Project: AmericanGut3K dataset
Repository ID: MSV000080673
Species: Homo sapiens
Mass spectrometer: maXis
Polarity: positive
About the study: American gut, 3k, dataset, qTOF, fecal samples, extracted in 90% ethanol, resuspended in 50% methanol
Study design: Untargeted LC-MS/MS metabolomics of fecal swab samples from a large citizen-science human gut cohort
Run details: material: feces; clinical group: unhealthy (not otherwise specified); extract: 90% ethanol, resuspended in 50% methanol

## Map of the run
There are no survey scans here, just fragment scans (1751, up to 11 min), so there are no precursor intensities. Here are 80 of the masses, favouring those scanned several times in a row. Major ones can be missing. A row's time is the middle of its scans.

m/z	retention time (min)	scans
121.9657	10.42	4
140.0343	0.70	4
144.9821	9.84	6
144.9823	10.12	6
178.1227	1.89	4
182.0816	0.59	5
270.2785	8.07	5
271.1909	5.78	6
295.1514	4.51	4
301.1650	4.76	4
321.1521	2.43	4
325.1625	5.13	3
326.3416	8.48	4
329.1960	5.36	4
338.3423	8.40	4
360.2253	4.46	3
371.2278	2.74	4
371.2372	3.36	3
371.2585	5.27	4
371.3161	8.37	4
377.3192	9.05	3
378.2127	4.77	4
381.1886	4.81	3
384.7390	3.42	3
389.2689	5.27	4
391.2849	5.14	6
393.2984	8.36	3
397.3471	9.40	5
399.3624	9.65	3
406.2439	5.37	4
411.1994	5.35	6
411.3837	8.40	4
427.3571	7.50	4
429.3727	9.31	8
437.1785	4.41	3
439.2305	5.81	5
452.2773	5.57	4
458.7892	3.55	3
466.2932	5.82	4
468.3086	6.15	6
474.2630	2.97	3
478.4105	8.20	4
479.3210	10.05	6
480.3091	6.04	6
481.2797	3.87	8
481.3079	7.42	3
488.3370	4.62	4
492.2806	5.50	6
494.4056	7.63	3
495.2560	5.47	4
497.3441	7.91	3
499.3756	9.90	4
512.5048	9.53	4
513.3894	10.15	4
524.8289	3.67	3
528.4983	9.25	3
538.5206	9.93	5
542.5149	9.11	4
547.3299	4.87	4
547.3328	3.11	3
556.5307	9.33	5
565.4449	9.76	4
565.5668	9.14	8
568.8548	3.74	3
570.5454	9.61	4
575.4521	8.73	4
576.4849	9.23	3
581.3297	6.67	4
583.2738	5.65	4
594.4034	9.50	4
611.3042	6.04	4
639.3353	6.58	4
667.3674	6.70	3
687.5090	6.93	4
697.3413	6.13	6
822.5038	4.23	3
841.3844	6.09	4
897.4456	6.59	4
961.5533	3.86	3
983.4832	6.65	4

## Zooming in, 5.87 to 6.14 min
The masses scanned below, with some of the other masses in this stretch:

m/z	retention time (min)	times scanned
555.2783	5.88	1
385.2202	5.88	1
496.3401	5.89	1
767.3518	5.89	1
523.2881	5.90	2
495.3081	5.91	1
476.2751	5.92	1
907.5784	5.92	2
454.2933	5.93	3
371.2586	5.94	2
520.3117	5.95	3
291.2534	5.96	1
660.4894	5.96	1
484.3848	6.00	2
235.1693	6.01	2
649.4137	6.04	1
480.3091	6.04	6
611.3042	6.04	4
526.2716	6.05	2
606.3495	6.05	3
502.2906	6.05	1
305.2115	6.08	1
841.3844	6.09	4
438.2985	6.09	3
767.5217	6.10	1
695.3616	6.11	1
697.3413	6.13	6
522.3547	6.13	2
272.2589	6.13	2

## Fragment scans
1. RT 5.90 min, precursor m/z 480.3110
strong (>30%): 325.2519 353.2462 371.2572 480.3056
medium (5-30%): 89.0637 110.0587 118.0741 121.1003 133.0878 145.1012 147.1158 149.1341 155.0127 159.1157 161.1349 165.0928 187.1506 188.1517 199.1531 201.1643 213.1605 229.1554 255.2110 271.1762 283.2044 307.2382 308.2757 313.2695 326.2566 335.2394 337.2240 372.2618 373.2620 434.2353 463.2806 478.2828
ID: Fragments with one fitting formula: 145.1012 C11H13+. Formula: undetermined. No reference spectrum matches.

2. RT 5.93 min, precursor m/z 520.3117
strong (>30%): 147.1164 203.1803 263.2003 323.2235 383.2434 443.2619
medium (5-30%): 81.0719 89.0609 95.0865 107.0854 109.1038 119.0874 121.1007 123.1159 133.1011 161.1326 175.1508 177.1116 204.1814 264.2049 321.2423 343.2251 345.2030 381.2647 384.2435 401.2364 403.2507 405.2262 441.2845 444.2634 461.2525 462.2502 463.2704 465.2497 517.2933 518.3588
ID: Best ion formula, uncertain: C25H46NO10+. A better scan would help confirm this.

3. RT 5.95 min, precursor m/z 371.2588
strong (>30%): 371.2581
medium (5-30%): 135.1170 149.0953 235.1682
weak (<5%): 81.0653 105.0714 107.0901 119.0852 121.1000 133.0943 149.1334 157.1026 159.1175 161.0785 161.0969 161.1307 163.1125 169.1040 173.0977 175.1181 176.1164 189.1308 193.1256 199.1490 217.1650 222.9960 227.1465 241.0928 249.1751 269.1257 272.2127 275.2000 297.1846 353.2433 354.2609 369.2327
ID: Best ion formula, uncertain: C24H35O3+.

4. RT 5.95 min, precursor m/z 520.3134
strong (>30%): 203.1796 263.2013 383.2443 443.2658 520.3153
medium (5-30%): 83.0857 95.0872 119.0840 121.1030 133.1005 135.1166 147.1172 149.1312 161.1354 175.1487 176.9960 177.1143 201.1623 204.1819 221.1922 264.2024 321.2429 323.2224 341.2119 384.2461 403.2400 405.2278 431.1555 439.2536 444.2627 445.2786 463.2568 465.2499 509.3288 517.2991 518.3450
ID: Composition C25H46NO10+; not identified further. A better scan would help confirm this.
Peak formulas, by exact mass: 83.0857: C6H11+; 135.1166: C10H15+; 147.1172: C11H15+; 175.1487: C13H19+; 203.1796: C15H23+; 263.2013: C17H27O2+; 321.2429: C20H33O3+; 323.2224: C19H31O4+; 341.2119: C22H29O3+; 383.2443: C21H35O6+; 405.2278: C23H33O6+; 439.2536: C20H39O10+ (loss of C5H7N); 443.2658: C23H39O8+ (loss of C2H7NO2); 520.3153: C25H46NO10+ (precursor)

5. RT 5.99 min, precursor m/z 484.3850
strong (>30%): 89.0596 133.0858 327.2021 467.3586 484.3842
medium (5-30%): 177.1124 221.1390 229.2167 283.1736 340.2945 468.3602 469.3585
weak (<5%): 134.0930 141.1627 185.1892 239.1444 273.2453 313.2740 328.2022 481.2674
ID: [M+NH4]+ of C24H50O8; a weak lead is CCCCCCCCCCOCCOCCOCCOCCOCCOCCOCCO or something close to it.
Peak formulas, by exact mass: 89.0596: C4H9O2+; 177.1124: C8H17O4+; 221.1390: C10H21O5+; 229.2167: C14H29O2+; 327.2021: C14H31O8+; 467.3586: C24H51O8+ (loss of NH3); 484.3842: C24H54NO8+ (precursor)

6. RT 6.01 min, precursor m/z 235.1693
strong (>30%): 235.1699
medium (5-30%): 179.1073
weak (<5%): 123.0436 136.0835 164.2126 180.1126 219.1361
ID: [M+H]+ of C15H22O2; probably 3,5-Ditert-butyl-4-hydroxybenzaldehyde, CC(C)(C)c1cc(C=O)cc(C(C)(C)C)c1O or a near isomer.
Candidates for C15H22O2 [M+H]+, with the chance of each: 3,5-Ditert-butyl-4-hydroxybenzaldehyde, CC(C)(C)c1cc(C=O)cc(C(C)(C)C)c1O: 0.46; 3,5-Di-tert-butylsalicylaldehyde, CC(C)(C)c1cc(C=O)c(O)c(C(C)(C)C)c1: 0.05; none of these: 0.49
Peak formulas, by exact mass: 123.0436: C7H7O2+; 179.1073: C11H15O2+ (loss of C4H8); 235.1699: C15H23O2+ (precursor)

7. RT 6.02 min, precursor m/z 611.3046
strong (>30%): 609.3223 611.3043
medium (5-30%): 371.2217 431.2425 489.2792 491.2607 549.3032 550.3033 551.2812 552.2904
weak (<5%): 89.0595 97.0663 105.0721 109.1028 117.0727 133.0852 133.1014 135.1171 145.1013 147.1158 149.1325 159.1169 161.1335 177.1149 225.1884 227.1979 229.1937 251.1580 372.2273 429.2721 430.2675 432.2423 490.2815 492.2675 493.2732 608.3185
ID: Best ion formula, uncertain: C29H48NaO12+. A better scan would help confirm this.

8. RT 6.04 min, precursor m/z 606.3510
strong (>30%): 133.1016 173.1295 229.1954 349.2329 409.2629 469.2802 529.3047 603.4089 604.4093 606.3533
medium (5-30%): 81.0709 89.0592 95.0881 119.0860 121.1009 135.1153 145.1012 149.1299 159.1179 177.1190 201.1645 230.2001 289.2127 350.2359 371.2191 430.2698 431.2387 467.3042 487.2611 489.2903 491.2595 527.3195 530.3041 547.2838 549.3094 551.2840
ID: Best ion formula, uncertain: C29H52NO12+. A better scan would help confirm this.

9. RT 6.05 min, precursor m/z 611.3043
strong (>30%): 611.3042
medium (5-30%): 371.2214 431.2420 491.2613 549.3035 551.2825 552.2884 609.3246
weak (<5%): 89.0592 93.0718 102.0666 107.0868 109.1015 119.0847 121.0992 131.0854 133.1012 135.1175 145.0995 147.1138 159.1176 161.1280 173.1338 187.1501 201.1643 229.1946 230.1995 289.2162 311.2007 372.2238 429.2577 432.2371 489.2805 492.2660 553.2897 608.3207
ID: Best ion formula, uncertain: C29H48NaO12+. A better scan would help confirm this.
Peak formulas, by exact mass: 109.1015: C8H13+; 119.0847: C9H11+; 131.0854: C10H11+; 159.1176: C12H15+; 229.1946: C17H25+; 289.2162: C19H29O2+; 311.2007: C21H27O2+; 431.2420: C23H36NaO6+; 432.2371: C21H36O9+•; 491.2613: C25H40NaO8+; 549.3035: C28H46NaO9+ (loss of CH2O3); 551.2825: C27H44NaO10+ (loss of C2H4O2); 611.3042: C29H48NaO12+ (precursor)

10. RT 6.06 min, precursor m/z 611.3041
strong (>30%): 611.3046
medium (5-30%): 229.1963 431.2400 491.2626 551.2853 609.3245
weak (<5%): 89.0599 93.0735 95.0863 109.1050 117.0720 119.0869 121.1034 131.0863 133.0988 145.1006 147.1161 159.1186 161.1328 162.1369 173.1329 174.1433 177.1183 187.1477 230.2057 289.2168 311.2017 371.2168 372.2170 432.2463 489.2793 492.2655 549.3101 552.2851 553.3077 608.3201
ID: Likely formula C29H48O12 ([M+Na]+, ion C29H48NaO12+). A better scan would help confirm this.
Peak formulas, by exact mass: 89.0599: C4H9O2+; 95.0863: C7H11+; 131.0863: C10H11+; 145.1006: C11H13+; 147.1161: C11H15+; 161.1328: C12H17+; 173.1329: C13H17+; 187.1477: C14H19+; 229.1963: C17H25+; 289.2168: C19H29O2+; 311.2017: C21H27O2+; 431.2400: C23H36NaO6+; 491.2626: C25H40NaO8+; 551.2853: C29H43O10+; 611.3046: C29H48NaO12+ (precursor)

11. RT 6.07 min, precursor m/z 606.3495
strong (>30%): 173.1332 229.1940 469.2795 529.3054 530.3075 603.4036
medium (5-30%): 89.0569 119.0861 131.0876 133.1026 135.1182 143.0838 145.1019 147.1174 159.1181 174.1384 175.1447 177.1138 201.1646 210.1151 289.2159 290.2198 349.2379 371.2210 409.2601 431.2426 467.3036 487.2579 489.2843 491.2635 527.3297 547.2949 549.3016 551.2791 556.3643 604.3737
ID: Appears at about the same time as scan 10, and the two masses fit one molecule, C29H48O12, as [M+Na]+ there and [M+NH4]+ here. That would make the ion C29H52NO12+.

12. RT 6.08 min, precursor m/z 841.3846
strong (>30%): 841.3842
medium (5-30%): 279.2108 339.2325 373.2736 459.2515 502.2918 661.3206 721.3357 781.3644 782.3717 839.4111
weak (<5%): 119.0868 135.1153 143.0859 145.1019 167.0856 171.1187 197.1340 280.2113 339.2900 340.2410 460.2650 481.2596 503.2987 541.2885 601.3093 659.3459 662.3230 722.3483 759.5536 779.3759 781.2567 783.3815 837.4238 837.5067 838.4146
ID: Best ion formula, uncertain: C41H54N8NaO10+. A better scan would help confirm this.
Peak formulas, by exact mass: 143.0859: C11H11+; 145.1019: C11H13+; 167.0856: C13H11+; 279.2108: C21H27+; 339.2325: C23H31O2+; 339.2900: C21H39O3+; 373.2736: C24H37O3+; 721.3357: C40H45N6O7+; 722.3483: C34H49N7NaO9+; 781.3644: C39H50N8NaO8+ (loss of C2H4O2); 782.3717: C39H51N8NaO8+•; 841.3842: C41H54N8NaO10+ (precursor)

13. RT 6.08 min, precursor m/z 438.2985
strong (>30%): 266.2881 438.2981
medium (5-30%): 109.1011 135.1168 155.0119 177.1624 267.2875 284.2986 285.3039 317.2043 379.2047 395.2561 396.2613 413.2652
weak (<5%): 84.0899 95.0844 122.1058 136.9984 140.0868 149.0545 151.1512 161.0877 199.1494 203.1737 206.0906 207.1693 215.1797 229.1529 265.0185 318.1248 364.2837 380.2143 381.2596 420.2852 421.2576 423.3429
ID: Composition C21H45NO6P+; not identified further.

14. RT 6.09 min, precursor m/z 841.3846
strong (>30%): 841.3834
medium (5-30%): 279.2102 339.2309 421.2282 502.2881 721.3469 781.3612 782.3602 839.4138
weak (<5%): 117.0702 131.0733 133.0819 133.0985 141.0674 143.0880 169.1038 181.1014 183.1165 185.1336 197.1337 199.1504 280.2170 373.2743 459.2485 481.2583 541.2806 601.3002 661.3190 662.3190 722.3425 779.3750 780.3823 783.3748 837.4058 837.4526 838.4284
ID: Best ion formula, uncertain: C41H54N8NaO10+. A better scan would help confirm this.
Peak formulas, by exact mass: 117.0702: C9H9+; 131.0733: C9H9N+•; 181.1014: C14H13+; 183.1165: C14H15+; 185.1336: C14H17+; 279.2102: C21H27+; 373.2743: C24H37O3+; 782.3602: C40H51N6NaO9+•; 841.3834: C41H54N8NaO10+ (precursor)

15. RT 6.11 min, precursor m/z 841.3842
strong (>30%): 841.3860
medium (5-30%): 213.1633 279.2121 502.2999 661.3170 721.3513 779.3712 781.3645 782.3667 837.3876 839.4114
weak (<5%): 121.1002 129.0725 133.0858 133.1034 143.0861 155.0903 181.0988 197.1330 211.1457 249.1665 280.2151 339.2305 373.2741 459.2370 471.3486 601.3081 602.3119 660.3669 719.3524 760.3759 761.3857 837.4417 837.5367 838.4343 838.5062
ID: Best ion formula, uncertain: C41H54N8NaO10+. A better scan would help confirm this.
Peak formulas, by exact mass: 143.0861: C11H11+; 155.0903: C4H12N4NaO+; 197.1330: C15H17+; 213.1633: C16H21+; 249.1665: C8H21N6O3+; 373.2741: C24H37O3+; 661.3170: C29H46N6NaO10+; 760.3759: C38H53N6NaO9+•; 781.3645: C39H50N8NaO8+ (loss of C2H4O2); 841.3860: C41H54N8NaO10+ (precursor)

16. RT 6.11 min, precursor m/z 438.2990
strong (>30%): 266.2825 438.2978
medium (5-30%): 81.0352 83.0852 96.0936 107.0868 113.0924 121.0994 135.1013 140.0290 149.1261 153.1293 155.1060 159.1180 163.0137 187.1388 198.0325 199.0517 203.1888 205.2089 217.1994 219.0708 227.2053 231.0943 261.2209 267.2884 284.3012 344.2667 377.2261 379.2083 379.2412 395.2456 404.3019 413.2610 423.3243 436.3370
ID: Composition C21H45NO6P+; not identified further. A better scan would help confirm this.

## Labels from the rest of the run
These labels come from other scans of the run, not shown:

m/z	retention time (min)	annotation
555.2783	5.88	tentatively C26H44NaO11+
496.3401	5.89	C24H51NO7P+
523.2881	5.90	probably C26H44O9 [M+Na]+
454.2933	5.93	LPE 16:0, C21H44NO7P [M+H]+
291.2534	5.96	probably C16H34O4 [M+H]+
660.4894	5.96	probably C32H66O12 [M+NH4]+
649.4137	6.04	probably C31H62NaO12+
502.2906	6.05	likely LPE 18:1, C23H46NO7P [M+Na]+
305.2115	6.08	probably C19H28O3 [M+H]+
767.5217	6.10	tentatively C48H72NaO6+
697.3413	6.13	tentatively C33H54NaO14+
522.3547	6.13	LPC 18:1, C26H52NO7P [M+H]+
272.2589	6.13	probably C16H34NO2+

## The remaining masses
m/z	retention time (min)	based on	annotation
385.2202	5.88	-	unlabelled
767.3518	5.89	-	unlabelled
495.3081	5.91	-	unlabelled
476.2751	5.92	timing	probably [M+Na]+ of the molecule that gives 454.2933 (LPE 16:0)
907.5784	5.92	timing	probably [2M+H]+ of the molecule that gives 454.2933 (LPE 16:0)
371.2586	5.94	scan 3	tentatively C24H35O3+
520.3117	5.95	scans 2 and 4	tentatively C25H46NO10+
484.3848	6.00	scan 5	tentatively CCCCCCCCCCOCCOCCOCCOCCOCCOCCOCCO or an isomer, C24H50O8 [M+NH4]+, usually a lab contaminant
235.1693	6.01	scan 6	likely 3,5-Ditert-butyl-4-hydroxybenzaldehyde or an isomer, C15H22O2 [M+H]+, usually a lab contaminant
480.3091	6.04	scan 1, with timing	probably [M+H]+ of the molecule that gives 502.2906 (likely LPE 18:1)
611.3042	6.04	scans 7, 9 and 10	probably C29H48O12 [M+Na]+
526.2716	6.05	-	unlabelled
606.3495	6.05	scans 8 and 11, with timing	probably [M+NH4]+ of the molecule that gives 611.3042 (C29H48O12)
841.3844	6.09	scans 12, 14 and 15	tentatively C41H54N8NaO10+
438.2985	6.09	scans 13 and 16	probably C21H45NO6P+
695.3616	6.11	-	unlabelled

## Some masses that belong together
- At 5.93 min, 3 masses probably come from one molecule, LPE 16:0 (C21H44NO7P): 454.2933 [M+H]+, 476.2751 [M+Na]+ and 907.5784 [2M+H]+.
- At 6.04 min, 2 masses probably come from one molecule, C29H48O12: 611.3042 [M+Na]+ and 606.3495 [M+NH4]+.
- At 6.05 min, 2 masses probably come from one molecule, likely LPE 18:1 (C23H46NO7P): 502.2906 [M+Na]+ and 480.3091 [M+H]+.